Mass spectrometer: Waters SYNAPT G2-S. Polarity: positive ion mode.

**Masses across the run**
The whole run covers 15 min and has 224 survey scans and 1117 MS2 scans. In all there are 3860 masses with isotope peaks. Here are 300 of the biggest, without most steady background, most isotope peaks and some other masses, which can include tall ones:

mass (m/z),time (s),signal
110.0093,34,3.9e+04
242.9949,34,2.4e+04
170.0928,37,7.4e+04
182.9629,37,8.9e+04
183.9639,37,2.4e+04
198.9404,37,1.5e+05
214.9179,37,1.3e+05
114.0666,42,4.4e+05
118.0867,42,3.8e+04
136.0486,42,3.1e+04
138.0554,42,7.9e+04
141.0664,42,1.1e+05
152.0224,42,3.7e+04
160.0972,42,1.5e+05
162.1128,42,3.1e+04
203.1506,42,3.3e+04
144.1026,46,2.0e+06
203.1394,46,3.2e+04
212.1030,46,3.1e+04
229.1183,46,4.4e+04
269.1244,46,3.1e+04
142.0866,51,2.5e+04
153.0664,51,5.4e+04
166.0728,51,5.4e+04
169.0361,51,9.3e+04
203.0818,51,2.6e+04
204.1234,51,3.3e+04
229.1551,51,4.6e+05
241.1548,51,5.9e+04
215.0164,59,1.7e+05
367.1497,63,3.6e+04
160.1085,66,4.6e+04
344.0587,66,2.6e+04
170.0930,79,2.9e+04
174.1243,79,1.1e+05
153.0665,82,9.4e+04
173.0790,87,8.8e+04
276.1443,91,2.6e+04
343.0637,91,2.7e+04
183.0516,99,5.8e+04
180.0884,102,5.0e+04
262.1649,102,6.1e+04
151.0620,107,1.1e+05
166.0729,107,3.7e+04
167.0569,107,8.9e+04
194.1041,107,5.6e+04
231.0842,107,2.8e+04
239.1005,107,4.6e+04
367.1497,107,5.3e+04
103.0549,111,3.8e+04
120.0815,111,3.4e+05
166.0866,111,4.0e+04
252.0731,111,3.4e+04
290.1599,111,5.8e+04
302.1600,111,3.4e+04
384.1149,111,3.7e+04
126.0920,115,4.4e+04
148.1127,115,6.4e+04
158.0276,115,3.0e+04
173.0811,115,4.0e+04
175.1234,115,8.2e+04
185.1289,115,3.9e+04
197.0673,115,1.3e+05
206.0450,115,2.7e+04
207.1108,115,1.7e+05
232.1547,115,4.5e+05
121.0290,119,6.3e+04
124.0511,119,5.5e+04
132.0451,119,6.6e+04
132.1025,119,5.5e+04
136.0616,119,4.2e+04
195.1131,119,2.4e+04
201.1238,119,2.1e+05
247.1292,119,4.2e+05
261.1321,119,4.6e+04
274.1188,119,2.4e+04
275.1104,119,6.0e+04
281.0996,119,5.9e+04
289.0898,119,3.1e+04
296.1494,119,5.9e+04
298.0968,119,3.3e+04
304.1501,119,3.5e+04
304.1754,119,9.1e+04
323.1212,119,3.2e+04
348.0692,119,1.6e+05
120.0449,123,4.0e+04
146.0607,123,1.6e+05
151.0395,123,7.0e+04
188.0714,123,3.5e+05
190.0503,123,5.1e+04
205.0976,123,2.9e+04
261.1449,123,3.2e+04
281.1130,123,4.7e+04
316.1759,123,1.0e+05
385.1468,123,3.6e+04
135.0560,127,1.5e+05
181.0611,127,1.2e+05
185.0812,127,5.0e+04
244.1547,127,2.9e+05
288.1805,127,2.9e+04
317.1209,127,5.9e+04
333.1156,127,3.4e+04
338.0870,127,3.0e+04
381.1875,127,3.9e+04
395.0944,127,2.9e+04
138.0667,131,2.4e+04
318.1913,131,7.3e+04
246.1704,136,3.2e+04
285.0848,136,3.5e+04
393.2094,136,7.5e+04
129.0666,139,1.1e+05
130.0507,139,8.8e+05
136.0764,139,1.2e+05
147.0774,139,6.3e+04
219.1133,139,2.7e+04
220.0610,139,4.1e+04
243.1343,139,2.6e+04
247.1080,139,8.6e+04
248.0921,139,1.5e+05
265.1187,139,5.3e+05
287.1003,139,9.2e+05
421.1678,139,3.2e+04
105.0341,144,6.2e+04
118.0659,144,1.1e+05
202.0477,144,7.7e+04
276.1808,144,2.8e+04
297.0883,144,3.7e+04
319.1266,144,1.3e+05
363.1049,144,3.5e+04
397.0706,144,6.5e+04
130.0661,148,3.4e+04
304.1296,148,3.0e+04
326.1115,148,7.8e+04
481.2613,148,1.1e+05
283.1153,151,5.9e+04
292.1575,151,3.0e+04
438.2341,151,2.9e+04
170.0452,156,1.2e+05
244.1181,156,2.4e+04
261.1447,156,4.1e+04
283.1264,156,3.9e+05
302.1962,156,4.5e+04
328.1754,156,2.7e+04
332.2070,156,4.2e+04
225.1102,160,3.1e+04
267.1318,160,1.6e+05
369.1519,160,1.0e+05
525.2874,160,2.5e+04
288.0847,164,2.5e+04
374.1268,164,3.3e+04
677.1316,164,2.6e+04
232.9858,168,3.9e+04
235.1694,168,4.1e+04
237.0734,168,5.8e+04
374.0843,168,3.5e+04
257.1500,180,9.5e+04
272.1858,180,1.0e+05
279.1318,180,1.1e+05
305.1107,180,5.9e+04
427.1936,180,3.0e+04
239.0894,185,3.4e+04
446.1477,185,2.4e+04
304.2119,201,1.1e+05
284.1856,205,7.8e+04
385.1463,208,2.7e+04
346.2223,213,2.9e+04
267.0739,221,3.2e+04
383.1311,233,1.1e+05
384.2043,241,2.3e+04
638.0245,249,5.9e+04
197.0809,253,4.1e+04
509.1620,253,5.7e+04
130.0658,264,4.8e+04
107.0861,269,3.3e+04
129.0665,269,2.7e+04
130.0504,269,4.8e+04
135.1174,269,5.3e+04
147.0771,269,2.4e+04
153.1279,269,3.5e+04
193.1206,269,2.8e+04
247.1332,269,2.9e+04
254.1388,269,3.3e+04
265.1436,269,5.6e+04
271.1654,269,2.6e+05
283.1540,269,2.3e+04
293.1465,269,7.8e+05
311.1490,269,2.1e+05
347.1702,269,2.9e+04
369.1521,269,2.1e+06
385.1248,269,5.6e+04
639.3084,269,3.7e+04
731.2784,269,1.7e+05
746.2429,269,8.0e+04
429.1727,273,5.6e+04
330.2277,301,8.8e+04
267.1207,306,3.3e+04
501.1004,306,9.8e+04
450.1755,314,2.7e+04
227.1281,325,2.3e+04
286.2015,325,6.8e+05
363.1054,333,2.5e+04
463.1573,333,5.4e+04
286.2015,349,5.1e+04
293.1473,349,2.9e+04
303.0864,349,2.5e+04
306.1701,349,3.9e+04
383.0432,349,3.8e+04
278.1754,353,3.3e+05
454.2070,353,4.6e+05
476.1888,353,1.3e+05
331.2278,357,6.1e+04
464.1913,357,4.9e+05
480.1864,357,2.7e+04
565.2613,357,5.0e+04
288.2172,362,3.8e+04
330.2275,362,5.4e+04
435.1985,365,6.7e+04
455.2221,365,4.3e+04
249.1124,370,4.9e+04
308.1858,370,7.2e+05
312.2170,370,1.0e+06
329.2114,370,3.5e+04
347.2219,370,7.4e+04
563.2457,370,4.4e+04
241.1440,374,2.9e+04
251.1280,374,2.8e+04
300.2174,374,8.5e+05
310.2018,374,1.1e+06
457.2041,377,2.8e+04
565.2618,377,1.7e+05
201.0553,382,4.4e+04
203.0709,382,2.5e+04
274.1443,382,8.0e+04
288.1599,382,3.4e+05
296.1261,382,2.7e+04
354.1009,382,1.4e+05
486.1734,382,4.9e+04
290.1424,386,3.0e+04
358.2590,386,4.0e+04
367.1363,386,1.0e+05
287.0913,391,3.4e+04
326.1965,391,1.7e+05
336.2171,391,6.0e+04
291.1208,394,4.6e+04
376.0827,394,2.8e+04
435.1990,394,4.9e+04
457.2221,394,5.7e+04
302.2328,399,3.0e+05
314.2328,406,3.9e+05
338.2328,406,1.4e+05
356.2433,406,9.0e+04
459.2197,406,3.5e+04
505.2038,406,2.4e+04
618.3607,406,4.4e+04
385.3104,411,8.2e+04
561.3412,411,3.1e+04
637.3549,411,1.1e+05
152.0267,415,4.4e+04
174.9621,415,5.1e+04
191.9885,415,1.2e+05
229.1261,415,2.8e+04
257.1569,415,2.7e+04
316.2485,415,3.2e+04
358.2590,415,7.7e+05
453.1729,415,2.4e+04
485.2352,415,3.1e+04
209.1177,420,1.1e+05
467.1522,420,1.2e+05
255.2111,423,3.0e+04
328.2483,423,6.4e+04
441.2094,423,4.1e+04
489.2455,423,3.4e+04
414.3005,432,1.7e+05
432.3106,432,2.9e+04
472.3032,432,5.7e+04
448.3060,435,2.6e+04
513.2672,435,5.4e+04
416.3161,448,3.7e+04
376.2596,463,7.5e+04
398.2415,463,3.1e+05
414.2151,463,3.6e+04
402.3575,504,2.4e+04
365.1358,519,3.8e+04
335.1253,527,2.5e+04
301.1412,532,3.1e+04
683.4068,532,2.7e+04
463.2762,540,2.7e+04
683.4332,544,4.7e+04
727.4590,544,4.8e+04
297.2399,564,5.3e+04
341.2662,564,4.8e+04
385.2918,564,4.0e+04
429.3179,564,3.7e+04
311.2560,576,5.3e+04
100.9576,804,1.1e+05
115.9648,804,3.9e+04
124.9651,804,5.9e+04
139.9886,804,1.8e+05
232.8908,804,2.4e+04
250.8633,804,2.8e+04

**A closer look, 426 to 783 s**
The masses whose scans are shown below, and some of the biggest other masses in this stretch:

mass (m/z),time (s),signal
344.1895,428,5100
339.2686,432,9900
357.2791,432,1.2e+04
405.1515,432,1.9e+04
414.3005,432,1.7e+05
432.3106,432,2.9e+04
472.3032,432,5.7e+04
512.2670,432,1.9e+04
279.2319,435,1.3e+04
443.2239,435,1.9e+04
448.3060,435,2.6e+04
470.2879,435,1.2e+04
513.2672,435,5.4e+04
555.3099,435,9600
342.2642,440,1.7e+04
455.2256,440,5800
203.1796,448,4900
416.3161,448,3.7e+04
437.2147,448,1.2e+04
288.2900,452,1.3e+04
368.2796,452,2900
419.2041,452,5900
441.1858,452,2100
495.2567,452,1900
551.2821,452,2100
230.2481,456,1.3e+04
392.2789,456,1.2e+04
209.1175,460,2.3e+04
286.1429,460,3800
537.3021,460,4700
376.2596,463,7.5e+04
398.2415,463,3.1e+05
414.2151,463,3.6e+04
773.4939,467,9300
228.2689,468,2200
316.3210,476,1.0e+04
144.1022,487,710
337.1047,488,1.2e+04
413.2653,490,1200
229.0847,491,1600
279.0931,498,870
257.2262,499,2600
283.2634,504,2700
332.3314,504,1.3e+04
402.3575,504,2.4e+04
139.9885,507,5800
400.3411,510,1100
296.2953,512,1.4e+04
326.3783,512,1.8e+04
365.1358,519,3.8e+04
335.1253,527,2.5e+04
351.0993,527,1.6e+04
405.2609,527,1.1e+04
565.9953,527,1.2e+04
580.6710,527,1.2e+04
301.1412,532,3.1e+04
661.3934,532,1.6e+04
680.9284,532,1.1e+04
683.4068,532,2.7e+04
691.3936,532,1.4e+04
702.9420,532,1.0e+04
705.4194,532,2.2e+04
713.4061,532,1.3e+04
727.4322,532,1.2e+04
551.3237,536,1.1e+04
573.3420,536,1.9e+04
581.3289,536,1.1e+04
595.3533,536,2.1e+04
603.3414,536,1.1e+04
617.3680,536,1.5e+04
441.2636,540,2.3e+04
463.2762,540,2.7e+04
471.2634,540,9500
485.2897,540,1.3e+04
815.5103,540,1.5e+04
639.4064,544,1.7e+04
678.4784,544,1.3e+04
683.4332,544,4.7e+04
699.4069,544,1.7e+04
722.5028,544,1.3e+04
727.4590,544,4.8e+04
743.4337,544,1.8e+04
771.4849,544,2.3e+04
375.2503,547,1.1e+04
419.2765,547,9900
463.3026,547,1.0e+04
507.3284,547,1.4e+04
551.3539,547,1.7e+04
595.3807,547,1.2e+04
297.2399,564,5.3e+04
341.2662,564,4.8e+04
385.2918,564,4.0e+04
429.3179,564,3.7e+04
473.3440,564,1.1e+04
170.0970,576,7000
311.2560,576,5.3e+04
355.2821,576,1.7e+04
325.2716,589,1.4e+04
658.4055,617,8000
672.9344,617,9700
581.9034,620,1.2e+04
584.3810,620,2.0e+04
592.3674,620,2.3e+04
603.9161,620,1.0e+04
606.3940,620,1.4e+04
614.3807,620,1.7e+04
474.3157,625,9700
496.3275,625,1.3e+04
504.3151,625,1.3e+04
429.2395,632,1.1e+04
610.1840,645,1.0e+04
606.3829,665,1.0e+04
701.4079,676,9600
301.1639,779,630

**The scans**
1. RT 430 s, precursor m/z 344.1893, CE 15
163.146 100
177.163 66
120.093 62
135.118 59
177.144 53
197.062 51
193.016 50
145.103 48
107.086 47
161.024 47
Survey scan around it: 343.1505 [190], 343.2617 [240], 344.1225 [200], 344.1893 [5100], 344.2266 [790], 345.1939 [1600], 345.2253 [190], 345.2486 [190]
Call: By mass alone: 135.118 C10H15+, 107.086 C8H11+.

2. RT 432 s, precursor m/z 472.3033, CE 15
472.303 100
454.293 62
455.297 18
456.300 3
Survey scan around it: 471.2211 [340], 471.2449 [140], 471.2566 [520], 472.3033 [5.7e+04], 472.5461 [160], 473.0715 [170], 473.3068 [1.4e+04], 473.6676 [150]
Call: Ion formula probably C26H43NNaO5+. Estimated probability 0.56.
Peaks: 472.303 = C26H43NNaO5+ (precursor); 454.293 = C26H41NNaO4+ loss of H2O

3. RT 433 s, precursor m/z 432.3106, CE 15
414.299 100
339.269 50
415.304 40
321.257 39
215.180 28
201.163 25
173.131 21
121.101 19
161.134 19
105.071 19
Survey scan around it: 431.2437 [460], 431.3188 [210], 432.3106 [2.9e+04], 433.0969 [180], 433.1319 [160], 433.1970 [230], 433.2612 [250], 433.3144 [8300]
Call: [M+H-H2O]+ of C26H43NO5; best candidate, uncertain: glycodeoxycholic acid, CC(CCC(=O)NCC(=O)O)C1CCC2C3CCC4CC(O)CCC4(C)C3CC(O)C12C. Estimated probability 0.54.
Peaks: 414.299 = C26H40NO3+ loss of H2O; 339.269 = C24H35O+ loss of C2H7NO3; 321.257 = C24H33+; 215.180 = C16H23+; 201.163 = C15H21+; 173.131 = C13H17+; 121.101 = C9H13+; 105.071 = C8H9+
Chance of each structure for C26H43NO5 [M+H-H2O]+: glycodeoxycholic acid, CC(CCC(=O)NCC(=O)O)C1CCC2C3CCC4CC(O)CCC4(C)C3CC(O)C12C, p=0.54; something else, p=0.46

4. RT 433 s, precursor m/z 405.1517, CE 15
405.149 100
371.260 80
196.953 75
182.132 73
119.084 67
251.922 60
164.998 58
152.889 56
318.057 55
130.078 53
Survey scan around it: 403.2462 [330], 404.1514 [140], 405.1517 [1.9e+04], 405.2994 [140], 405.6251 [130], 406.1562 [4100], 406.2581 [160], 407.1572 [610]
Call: Composition C19H26NaO8+; not identified further. A better scan would help confirm this. Much of the strong signal is not assigned to this ion.

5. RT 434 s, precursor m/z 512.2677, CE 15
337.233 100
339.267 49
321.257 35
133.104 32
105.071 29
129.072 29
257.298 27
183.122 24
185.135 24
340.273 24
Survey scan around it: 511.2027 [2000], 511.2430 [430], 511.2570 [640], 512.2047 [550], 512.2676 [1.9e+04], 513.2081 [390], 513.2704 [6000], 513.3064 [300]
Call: Ion formula probably C26H42NO7S+. Estimated probability 0.60.
Peaks: 339.267 = C24H35O+; 321.257 = C24H33+; 185.135 = C11H21S+; 183.122 = C11H19S+; 133.104 = C7H17S+; 129.072 = C7H13S+; 105.071 = C8H9+

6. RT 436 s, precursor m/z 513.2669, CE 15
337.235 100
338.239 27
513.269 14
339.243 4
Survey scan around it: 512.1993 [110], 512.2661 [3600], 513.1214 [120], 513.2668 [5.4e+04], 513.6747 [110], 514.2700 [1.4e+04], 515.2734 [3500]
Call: Ion C24H42NaO10+, likely [M+Na]+ of C24H42O10; structure open. Estimated probability 0.79. Likely class: Fatty Acyls.
Peaks: 513.269 = C24H42NaO10+ (precursor); 337.235 = C18H34NaO4+
Chance of each structure for C24H42O10 [M+Na]+: 10-Hydroxy-octadec-12Z-enoate-9-glucuronide, CCCCCC=CCC(O)C(CCCCCCCC(=O)O)OC1OC(C(=O)O)C(O)C(O)C1O, p=0.09; 9-Hydroxy-10-O-glucuronoside-12Z-octadecenoate, CCCCCC=CCC(OC1OC(C(=O)O)C(O)C(O)C1O)C(O)CCCCCCCC(=O)O, p=0.07; 12-Hydroxy-13-O-glucuronoside-octadec-9Z-enoate, CCCCCC(O)C(CC=CCCCCCCCC(=O)O)OC1OC(C(=O)O)C(O)C(O)C1O, p=0.06; 12-O-Glucuronoside-13-hydroxyoctadec-9Z-enoate, CCCCCC(OC1OC(C(=O)O)C(O)C(O)C1O)C(O)CC=CCCCCCCCC(=O)O, p=0.06; something else, p=0.72

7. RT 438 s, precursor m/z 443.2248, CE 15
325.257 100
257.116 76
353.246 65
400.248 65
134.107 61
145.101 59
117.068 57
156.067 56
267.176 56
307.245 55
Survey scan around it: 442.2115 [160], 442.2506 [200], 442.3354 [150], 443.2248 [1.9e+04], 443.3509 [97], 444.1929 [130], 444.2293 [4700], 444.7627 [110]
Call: Ion C20H36NaO9+, likely [M+Na]+ of C20H36O9; structure open. A better scan would help confirm this. Estimated probability 0.84.
Peaks: 267.176 = C19H23O+; 145.101 = C11H13+

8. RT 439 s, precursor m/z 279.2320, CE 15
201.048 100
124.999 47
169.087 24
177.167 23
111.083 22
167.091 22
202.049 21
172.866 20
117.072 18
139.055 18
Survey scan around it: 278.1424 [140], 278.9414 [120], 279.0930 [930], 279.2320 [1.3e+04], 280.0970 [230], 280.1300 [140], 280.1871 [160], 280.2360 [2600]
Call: Ion formula probably C18H31O2+. Much of the strong signal is not assigned to this ion.

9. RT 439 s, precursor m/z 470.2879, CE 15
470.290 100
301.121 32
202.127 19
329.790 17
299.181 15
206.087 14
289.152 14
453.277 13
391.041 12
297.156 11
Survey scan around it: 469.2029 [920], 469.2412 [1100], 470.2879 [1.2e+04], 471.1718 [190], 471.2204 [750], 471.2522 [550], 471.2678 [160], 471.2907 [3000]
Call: Composition C26H41NNaO5+; not identified further. A better scan would help confirm this.

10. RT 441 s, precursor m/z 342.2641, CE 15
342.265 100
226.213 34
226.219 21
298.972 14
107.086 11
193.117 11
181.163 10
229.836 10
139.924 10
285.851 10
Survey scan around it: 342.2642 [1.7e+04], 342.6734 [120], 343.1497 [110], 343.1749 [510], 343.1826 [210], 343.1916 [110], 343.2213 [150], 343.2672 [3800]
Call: Composition C19H36NO4+; not identified further. A better scan would help confirm this.

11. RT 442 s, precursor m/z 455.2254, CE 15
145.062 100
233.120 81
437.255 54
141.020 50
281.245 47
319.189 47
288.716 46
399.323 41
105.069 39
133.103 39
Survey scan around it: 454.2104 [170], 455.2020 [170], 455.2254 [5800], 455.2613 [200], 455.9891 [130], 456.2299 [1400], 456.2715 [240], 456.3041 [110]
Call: No annotation.

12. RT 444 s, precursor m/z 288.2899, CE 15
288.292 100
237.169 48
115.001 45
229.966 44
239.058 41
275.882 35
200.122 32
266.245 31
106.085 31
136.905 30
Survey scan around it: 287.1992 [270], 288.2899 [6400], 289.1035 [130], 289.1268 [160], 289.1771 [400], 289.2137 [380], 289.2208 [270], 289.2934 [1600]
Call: Ion formula probably C17H38NO2+. A better scan would help confirm this. Much of the strong signal is not assigned to this ion.

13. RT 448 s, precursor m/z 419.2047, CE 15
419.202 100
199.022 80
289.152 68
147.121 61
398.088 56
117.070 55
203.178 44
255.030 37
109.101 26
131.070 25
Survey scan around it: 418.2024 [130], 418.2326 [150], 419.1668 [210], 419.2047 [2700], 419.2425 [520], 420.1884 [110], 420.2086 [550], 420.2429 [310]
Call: By mass alone: 117.070 C9H9+.

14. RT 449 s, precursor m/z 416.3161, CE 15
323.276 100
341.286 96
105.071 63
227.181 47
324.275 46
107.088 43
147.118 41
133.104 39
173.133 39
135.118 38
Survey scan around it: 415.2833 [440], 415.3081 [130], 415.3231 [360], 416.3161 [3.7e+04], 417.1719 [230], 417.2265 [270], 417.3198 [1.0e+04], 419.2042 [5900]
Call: Ion formula probably C26H42NO3+. Estimated probability 0.86.
Peaks: 341.286 = C24H37O+ loss of C2H5NO2; 323.276 = C24H35+ loss of C2H7NO3; 227.181 = C17H23+; 173.133 = C13H17+; 147.118 = C11H15+; 135.118 = C10H15+; 105.071 = C8H9+

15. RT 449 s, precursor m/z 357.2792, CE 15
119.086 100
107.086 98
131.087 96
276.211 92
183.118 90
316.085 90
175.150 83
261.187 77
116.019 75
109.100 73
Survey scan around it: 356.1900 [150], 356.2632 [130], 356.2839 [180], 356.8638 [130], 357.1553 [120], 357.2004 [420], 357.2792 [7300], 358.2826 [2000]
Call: Ion formula probably C24H37O2+. Much of the strong signal is not assigned to this ion.

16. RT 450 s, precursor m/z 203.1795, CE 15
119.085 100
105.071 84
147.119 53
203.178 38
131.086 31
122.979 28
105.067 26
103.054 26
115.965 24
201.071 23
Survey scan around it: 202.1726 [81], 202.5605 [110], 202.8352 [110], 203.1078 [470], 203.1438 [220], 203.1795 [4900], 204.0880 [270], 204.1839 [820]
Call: Composition C15H23+; not identified further.

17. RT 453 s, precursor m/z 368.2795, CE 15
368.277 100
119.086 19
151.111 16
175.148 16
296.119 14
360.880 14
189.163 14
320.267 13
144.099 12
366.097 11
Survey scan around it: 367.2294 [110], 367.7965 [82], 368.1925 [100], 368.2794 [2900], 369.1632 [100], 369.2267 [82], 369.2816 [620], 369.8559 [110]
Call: Ion formula probably C21H38NO4+.

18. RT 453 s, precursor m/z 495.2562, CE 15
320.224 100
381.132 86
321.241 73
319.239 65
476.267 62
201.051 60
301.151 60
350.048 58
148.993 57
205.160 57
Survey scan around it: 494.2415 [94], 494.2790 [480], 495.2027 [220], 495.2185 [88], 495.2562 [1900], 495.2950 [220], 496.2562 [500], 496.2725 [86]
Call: Ion formula probably C24H40NaO9+. Another ion of the same compound would help confirm this. Much of the strong signal is not assigned to this ion.

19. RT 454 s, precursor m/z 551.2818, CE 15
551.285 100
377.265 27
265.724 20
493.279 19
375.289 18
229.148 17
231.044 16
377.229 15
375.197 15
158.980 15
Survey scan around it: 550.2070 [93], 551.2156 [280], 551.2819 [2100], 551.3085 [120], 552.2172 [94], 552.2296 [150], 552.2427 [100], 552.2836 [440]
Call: No confident match or formula.

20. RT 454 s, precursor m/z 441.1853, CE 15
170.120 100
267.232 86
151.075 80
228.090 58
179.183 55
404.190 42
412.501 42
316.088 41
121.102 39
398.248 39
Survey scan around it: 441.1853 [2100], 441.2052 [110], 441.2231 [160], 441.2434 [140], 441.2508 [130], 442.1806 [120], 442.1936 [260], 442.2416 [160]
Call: By mass alone: 121.102 C9H13+.

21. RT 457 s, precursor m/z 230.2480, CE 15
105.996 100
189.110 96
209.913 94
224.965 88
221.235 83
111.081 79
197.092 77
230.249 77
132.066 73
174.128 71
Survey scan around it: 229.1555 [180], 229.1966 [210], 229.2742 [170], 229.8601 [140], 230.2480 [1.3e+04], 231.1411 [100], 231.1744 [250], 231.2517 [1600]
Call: Ion formula probably C14H32NO+. Much of the strong signal is not assigned to this ion.

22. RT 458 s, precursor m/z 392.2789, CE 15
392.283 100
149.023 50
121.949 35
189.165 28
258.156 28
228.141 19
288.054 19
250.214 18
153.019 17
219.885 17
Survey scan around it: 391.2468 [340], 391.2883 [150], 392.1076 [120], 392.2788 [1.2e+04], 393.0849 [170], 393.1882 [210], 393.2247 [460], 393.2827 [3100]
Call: Ion formula probably C23H38NO4+.

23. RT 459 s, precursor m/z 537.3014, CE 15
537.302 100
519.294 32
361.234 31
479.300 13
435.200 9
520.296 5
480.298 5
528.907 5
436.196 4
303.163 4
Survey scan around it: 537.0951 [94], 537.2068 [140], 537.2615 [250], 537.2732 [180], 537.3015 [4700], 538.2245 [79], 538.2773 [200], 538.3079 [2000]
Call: Neutral losses: H2O to 519.294.

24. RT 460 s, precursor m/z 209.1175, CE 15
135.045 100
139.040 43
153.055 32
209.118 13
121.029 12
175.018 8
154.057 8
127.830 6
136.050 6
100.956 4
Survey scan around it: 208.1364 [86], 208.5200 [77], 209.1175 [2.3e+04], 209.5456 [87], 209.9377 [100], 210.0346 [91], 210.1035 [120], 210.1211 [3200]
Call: Ion C12H17O3+, likely [M+H]+ of C12H16O3; structure open. Estimated probability 0.83.
Peaks: 209.118 = C12H17O3+ (precursor); 153.055 = C8H9O3+ loss of C4H8; 139.040 = C7H7O3+ loss of C5H10; 135.045 = C8H7O2+ loss of C4H10O; 121.029 = C7H5O2+ loss of C5H12O

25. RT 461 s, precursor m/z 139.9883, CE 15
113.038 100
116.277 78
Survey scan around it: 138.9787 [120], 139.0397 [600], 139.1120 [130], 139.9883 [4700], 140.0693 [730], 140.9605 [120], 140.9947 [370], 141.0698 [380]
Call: Reads as inorganic or metal-containing ion. A better scan would help confirm this. Estimated probability 0.78.

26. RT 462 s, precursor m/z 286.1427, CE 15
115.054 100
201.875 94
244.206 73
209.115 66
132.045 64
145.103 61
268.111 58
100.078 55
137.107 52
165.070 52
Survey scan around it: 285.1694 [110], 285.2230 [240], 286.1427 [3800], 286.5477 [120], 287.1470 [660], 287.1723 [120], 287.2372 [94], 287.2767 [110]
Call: Ion formula probably C17H20NO3+. Much of the strong signal is not assigned to this ion.

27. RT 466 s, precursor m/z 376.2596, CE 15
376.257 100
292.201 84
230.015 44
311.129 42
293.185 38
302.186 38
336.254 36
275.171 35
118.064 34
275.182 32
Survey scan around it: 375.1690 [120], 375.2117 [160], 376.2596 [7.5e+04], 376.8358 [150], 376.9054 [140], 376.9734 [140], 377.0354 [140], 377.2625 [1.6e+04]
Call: Composition C21H34N3O3+; not identified further. A better scan would help confirm this.

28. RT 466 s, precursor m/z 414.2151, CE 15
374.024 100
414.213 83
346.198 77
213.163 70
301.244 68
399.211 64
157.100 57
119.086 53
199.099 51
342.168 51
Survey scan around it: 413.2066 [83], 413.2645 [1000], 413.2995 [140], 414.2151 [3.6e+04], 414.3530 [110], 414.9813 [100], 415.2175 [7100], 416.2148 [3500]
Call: Elutes with scan 27, and the two masses fit one molecule, C21H33N3O3, as [M+H]+ there and [M+K]+ here. The ion is then C21H33KN3O3+.

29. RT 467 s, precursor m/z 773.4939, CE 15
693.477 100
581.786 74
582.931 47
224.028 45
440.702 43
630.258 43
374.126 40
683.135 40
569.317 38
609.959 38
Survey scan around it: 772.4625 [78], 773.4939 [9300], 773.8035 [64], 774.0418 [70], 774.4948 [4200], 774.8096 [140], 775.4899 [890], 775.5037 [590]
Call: Ion formula probably C42H66N6NaO6+. Another ion of the same compound would help confirm this. Much of the strong signal is not assigned to this ion.

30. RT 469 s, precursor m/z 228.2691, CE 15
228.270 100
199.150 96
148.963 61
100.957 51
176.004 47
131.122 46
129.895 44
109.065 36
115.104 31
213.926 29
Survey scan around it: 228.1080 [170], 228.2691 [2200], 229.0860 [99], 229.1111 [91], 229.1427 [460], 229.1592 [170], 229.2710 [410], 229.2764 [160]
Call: Ion formula probably C15H34N+. A better scan would help confirm this. Much of the strong signal is not assigned to this ion.

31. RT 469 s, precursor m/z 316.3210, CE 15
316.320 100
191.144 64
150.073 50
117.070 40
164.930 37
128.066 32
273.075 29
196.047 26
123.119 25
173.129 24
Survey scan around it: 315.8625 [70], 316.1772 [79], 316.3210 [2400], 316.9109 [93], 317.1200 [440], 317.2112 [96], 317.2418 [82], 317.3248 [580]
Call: Ion formula probably C19H42NO2+. A better scan would help confirm this. Much of the strong signal is not assigned to this ion.

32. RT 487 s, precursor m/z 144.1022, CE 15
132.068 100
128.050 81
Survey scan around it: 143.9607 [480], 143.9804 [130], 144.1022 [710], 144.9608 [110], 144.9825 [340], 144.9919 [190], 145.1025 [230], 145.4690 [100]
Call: Ion formula probably C7H14NO2+. A better scan would help confirm this. Much of the strong signal is not assigned to this ion. The spectrum may be mixed.

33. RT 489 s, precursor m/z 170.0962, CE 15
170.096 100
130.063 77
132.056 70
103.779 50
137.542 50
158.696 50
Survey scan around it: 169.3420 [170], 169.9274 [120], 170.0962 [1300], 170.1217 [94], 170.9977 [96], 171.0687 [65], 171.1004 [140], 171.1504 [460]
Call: Composition C12H12N+; not identified further. A better scan would help confirm this. Much of the strong signal is not assigned to this ion. The spectrum may be mixed.

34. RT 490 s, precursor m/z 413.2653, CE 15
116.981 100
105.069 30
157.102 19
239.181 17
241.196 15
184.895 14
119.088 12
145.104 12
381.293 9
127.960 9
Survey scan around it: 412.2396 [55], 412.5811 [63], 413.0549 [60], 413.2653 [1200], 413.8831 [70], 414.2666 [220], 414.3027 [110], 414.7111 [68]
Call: By mass alone: 157.102 C12H13+.

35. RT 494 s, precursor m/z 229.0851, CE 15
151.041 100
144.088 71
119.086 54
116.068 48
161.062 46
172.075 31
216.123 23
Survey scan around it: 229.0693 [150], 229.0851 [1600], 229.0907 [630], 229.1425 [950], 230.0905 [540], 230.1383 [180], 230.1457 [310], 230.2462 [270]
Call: Ion formula probably C14H13O3+. A better scan would help confirm this. Much of the strong signal is not assigned to this ion. The spectrum may be mixed.

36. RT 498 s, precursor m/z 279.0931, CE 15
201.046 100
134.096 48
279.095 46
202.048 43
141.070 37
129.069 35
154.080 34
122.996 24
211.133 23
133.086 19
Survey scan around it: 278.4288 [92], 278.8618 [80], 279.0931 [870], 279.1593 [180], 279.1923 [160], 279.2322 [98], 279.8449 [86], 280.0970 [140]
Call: Likely Triphenylphosphine oxide, O=P(c1ccccc1)(c1ccccc1)c1ccccc1 (C18H15OP, [M+H]+). Much of the strong signal is not assigned to this ion. The spectrum may be mixed.

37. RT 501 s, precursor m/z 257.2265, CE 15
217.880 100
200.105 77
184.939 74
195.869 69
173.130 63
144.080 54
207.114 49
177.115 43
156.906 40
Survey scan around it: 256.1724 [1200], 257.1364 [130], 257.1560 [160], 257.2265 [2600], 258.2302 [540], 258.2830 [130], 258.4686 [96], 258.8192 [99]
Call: Ion formula probably C19H29+. A better scan would help confirm this. Much of the strong signal is not assigned to this ion.

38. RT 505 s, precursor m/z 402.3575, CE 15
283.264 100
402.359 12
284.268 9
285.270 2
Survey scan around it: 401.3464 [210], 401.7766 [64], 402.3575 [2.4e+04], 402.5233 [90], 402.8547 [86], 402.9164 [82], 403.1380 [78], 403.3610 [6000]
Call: [M]+ of C23H48NO4; probably 2-hexadecanoyloxyethyl-bis(2-hydroxyethyl)-methylazanium, CCCCCCCCCCCCCCCC(=O)OCC[N+](C)(CCO)CCO or a near isomer. Estimated probability 0.70.
Peaks: 402.359 = C23H48NO4+ (precursor); 283.264 = C18H35O2+

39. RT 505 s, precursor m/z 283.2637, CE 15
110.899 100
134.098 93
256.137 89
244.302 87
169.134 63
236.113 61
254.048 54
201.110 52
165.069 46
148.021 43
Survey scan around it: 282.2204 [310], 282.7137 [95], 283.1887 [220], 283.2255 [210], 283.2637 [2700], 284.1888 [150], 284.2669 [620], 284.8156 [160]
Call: Ion formula probably C18H35O2+. Possibly formed in the source. Much of the strong signal is not assigned to this ion.

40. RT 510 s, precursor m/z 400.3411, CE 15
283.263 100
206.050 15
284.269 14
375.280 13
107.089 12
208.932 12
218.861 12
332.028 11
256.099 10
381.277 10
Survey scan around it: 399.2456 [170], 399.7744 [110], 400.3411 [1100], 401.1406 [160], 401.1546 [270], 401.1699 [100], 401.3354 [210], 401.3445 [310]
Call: Ion formula probably C23H46NO4+.

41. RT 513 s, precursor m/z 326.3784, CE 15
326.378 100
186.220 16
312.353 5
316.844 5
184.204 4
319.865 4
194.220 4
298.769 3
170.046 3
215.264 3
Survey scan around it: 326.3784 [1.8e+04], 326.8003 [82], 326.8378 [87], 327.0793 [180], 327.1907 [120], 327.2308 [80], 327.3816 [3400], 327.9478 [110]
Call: Ion formula probably C22H48N+.

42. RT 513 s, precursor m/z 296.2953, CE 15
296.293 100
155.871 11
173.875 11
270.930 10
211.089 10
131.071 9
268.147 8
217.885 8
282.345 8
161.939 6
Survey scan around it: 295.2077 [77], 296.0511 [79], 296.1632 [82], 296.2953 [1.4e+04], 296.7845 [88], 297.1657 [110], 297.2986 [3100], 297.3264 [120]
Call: Ion formula probably C19H38NO+. Possibly formed in the source.

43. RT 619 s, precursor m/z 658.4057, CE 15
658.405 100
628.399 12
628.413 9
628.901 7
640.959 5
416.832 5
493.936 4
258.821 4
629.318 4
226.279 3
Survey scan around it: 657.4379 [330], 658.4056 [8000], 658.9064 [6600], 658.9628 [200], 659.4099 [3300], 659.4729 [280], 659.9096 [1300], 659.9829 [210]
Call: Neutral losses: CH2O to 628.399. The spectrum may be mixed.

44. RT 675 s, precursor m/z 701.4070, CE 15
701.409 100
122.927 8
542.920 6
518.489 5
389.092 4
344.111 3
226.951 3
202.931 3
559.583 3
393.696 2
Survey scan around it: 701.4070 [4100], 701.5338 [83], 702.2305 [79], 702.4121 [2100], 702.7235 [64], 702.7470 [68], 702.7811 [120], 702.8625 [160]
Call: Ion formula probably C42H63KO4P+. Another ion of the same compound would help confirm this.

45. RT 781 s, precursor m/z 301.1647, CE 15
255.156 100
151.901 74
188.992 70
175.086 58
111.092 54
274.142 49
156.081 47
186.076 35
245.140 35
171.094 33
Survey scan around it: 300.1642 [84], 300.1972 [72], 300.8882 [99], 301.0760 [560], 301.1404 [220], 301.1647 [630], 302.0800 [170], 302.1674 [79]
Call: By mass alone: 156.081 C11H10N+, 111.092 C6H11N2+. The spectrum may be mixed.

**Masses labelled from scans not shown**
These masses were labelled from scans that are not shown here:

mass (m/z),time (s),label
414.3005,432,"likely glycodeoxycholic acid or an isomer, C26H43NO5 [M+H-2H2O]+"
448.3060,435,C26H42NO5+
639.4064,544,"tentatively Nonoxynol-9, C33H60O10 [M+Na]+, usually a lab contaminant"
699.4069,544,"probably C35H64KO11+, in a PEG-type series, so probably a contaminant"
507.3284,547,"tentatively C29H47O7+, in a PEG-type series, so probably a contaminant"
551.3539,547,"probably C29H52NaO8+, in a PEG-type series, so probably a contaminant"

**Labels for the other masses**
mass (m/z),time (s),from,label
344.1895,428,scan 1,unlabelled
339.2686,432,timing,probably an in-source fragment of the molecule that gives 512.2670 (tentatively C26H42NO7S+)
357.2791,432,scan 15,tentatively C24H37O2+ (the spectrum may be mixed)
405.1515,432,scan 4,probably C19H26NaO8+ (the spectrum may be mixed)
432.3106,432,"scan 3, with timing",probably [M+H-H2O]+ of the molecule that gives 414.3005 (likely glycodeoxycholic acid or an isomer)
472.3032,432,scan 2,tentatively C26H43NNaO5+
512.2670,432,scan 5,tentatively C26H42NO7S+
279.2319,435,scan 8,tentatively C18H31O2+ (the spectrum may be mixed)
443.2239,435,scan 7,probably C20H36O9 [M+Na]+
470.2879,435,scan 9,probably C26H41NNaO5+
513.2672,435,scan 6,probably C24H42O10 [M+Na]+
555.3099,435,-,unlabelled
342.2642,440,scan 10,probably C19H36NO4+
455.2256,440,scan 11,unlabelled
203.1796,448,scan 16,probably C15H23+
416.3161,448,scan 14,tentatively C26H42NO3+
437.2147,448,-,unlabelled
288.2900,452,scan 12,tentatively C17H38NO2+ (the spectrum may be mixed)
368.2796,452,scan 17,tentatively C21H38NO4+
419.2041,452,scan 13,unlabelled
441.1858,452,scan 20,unlabelled
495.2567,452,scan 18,tentatively C24H40NaO9+ (the spectrum may be mixed)
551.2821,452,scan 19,unlabelled
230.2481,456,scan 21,tentatively C14H32NO+ (the spectrum may be mixed)
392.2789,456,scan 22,tentatively C23H38NO4+
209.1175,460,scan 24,probably C12H16O3 [M+H]+
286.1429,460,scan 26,tentatively C17H20NO3+ (the spectrum may be mixed)
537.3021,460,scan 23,unlabelled
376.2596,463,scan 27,"probably C21H34N3O3+, which with 398.2415 and 414.2151 fits [M+H]+ of C21H33N3O3"
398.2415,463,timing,probably [M+Na]+ of the molecule that gives 376.2596 (C21H33N3O3)
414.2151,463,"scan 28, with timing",probably [M+K]+ of the molecule that gives 376.2596 (C21H33N3O3)
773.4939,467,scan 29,tentatively C42H66N6NaO6+ (the spectrum may be mixed)
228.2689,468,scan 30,tentatively C15H34N+ (the spectrum may be mixed)
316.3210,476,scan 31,tentatively C19H42NO2+ (the spectrum may be mixed)
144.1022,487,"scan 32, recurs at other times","tentatively C7H14NO2+ (the spectrum may be mixed) (perhaps background, or a peak's tail)"
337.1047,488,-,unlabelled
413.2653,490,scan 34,unlabelled
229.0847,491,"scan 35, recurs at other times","tentatively C14H13O3+ (the spectrum may be mixed) (perhaps background, or a peak's tail)"
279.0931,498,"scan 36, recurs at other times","likely Triphenylphosphine oxide, C18H15OP [M+H]+ (the spectrum may be mixed), usually a lab contaminant (perhaps background, or a peak's tail)"
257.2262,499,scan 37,tentatively C19H29+ (the spectrum may be mixed)
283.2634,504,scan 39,tentatively C18H35O2+ (the spectrum may be mixed)
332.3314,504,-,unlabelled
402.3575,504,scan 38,"likely 2-hexadecanoyloxyethyl-bis(2-hydroxyethyl)-methylazanium or an isomer, C23H48NO4 [M]+, usually a lab contaminant"
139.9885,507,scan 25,probably an inorganic or metal-containing ion
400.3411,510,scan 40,tentatively C23H46NO4+
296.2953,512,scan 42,tentatively C19H38NO+
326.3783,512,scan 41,tentatively C22H48N+
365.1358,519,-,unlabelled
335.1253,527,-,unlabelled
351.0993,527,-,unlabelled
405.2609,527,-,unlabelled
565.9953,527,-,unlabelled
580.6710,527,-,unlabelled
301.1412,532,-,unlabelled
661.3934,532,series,"probably a PEG-type polymer or detergent, in a series 44.026 Da apart in neutral mass"
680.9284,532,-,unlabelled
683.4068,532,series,"probably a PEG-type polymer or detergent, in a series 44.026 Da apart in neutral mass"
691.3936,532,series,"probably a PEG-type polymer or detergent, in a series 44.026 Da apart in neutral mass"
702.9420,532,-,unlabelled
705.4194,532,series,"probably a PEG-type polymer or detergent, in a series 44.026 Da apart in neutral mass"
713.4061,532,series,"probably a PEG-type polymer or detergent, in a series 44.026 Da apart in neutral mass"
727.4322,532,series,"probably a PEG-type polymer or detergent, in a series 44.026 Da apart in neutral mass"
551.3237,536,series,"probably a PEG-type polymer or detergent, in a series 44.026 Da apart in neutral mass"
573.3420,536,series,"probably a PEG-type polymer or detergent, in a series 44.026 Da apart in neutral mass"
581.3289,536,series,"probably a PEG-type polymer or detergent, in a series 44.026 Da apart in neutral mass"
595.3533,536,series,"probably a PEG-type polymer or detergent, in a series 44.026 Da apart in neutral mass"
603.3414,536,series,"probably a PEG-type polymer or detergent, in a series 44.026 Da apart in neutral mass"
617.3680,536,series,"probably a PEG-type polymer or detergent, in a series 44.026 Da apart in neutral mass"
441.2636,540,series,"probably a PEG-type polymer or detergent, in a series 44.026 Da apart in neutral mass"
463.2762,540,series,"probably a PEG-type polymer or detergent, in a series 44.026 Da apart in neutral mass"
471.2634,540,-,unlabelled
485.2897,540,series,"probably a PEG-type polymer or detergent, in a series 44.026 Da apart in neutral mass"
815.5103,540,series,"probably a PEG-type polymer or detergent, in a series 44.026 Da apart in neutral mass"
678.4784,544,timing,"probably [M+NH4]+ of the molecule that gives 699.4069 (C35H64O11), in a PEG-type series, so probably a contaminant"
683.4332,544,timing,"probably [M+Na]+ of the molecule that gives 699.4069 (C35H64O11), in a PEG-type series, so probably a contaminant"
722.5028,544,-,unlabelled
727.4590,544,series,"probably a PEG-type polymer or detergent, in a series 44.026 Da apart in neutral mass"
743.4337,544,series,"probably a PEG-type polymer or detergent, in a series 44.026 Da apart in neutral mass"
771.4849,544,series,"probably a PEG-type polymer or detergent, in a series 44.026 Da apart in neutral mass"
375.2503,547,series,"probably a PEG-type polymer or detergent, in a series 44.026 Da apart in neutral mass"
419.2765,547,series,"probably a PEG-type polymer or detergent, in a series 44.026 Da apart in neutral mass"
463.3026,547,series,"probably a PEG-type polymer or detergent, in a series 44.026 Da apart in neutral mass"
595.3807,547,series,"probably a PEG-type polymer or detergent, in a series 44.026 Da apart in neutral mass"
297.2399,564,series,"probably a PEG-type polymer or detergent, in a series 44.026 Da apart in neutral mass"
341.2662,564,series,"probably a PEG-type polymer or detergent, in a series 44.026 Da apart in neutral mass"
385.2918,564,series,"probably a PEG-type polymer or detergent, in a series 44.026 Da apart in neutral mass"
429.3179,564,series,"probably a PEG-type polymer or detergent, in a series 44.026 Da apart in neutral mass"
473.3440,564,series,"probably a PEG-type polymer or detergent, in a series 44.026 Da apart in neutral mass"
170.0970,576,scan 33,probably C12H12N+ (the spectrum may be mixed)
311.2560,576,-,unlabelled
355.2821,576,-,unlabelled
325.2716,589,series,"probably a PEG-type polymer or detergent, in a series 44.026 Da apart in neutral mass"
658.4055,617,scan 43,unlabelled
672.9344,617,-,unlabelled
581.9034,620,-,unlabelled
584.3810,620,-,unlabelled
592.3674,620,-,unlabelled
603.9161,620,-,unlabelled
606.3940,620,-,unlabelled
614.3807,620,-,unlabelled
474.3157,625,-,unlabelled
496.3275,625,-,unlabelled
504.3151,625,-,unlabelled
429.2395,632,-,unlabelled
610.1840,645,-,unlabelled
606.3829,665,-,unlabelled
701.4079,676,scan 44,tentatively C42H63KO4P+
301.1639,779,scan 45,unlabelled

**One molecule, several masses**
- At 432 s, 2 masses probably come from one molecule, likely glycodeoxycholic acid or an isomer (C26H43NO5): 414.3005 [M+H-2H2O]+ and 432.3106 [M+H-H2O]+.
- At 463 s, 3 masses probably come from one molecule, C21H33N3O3: 376.2596 [M+H]+, 398.2415 [M+Na]+ and 414.2151 [M+K]+.
- At 544 s, 3 masses probably come from one molecule, C35H64O11, in a PEG-type series, so probably a contaminant: 699.4069 [M+K]+, 683.4332 [M+Na]+ and 678.4784 [M+NH4]+.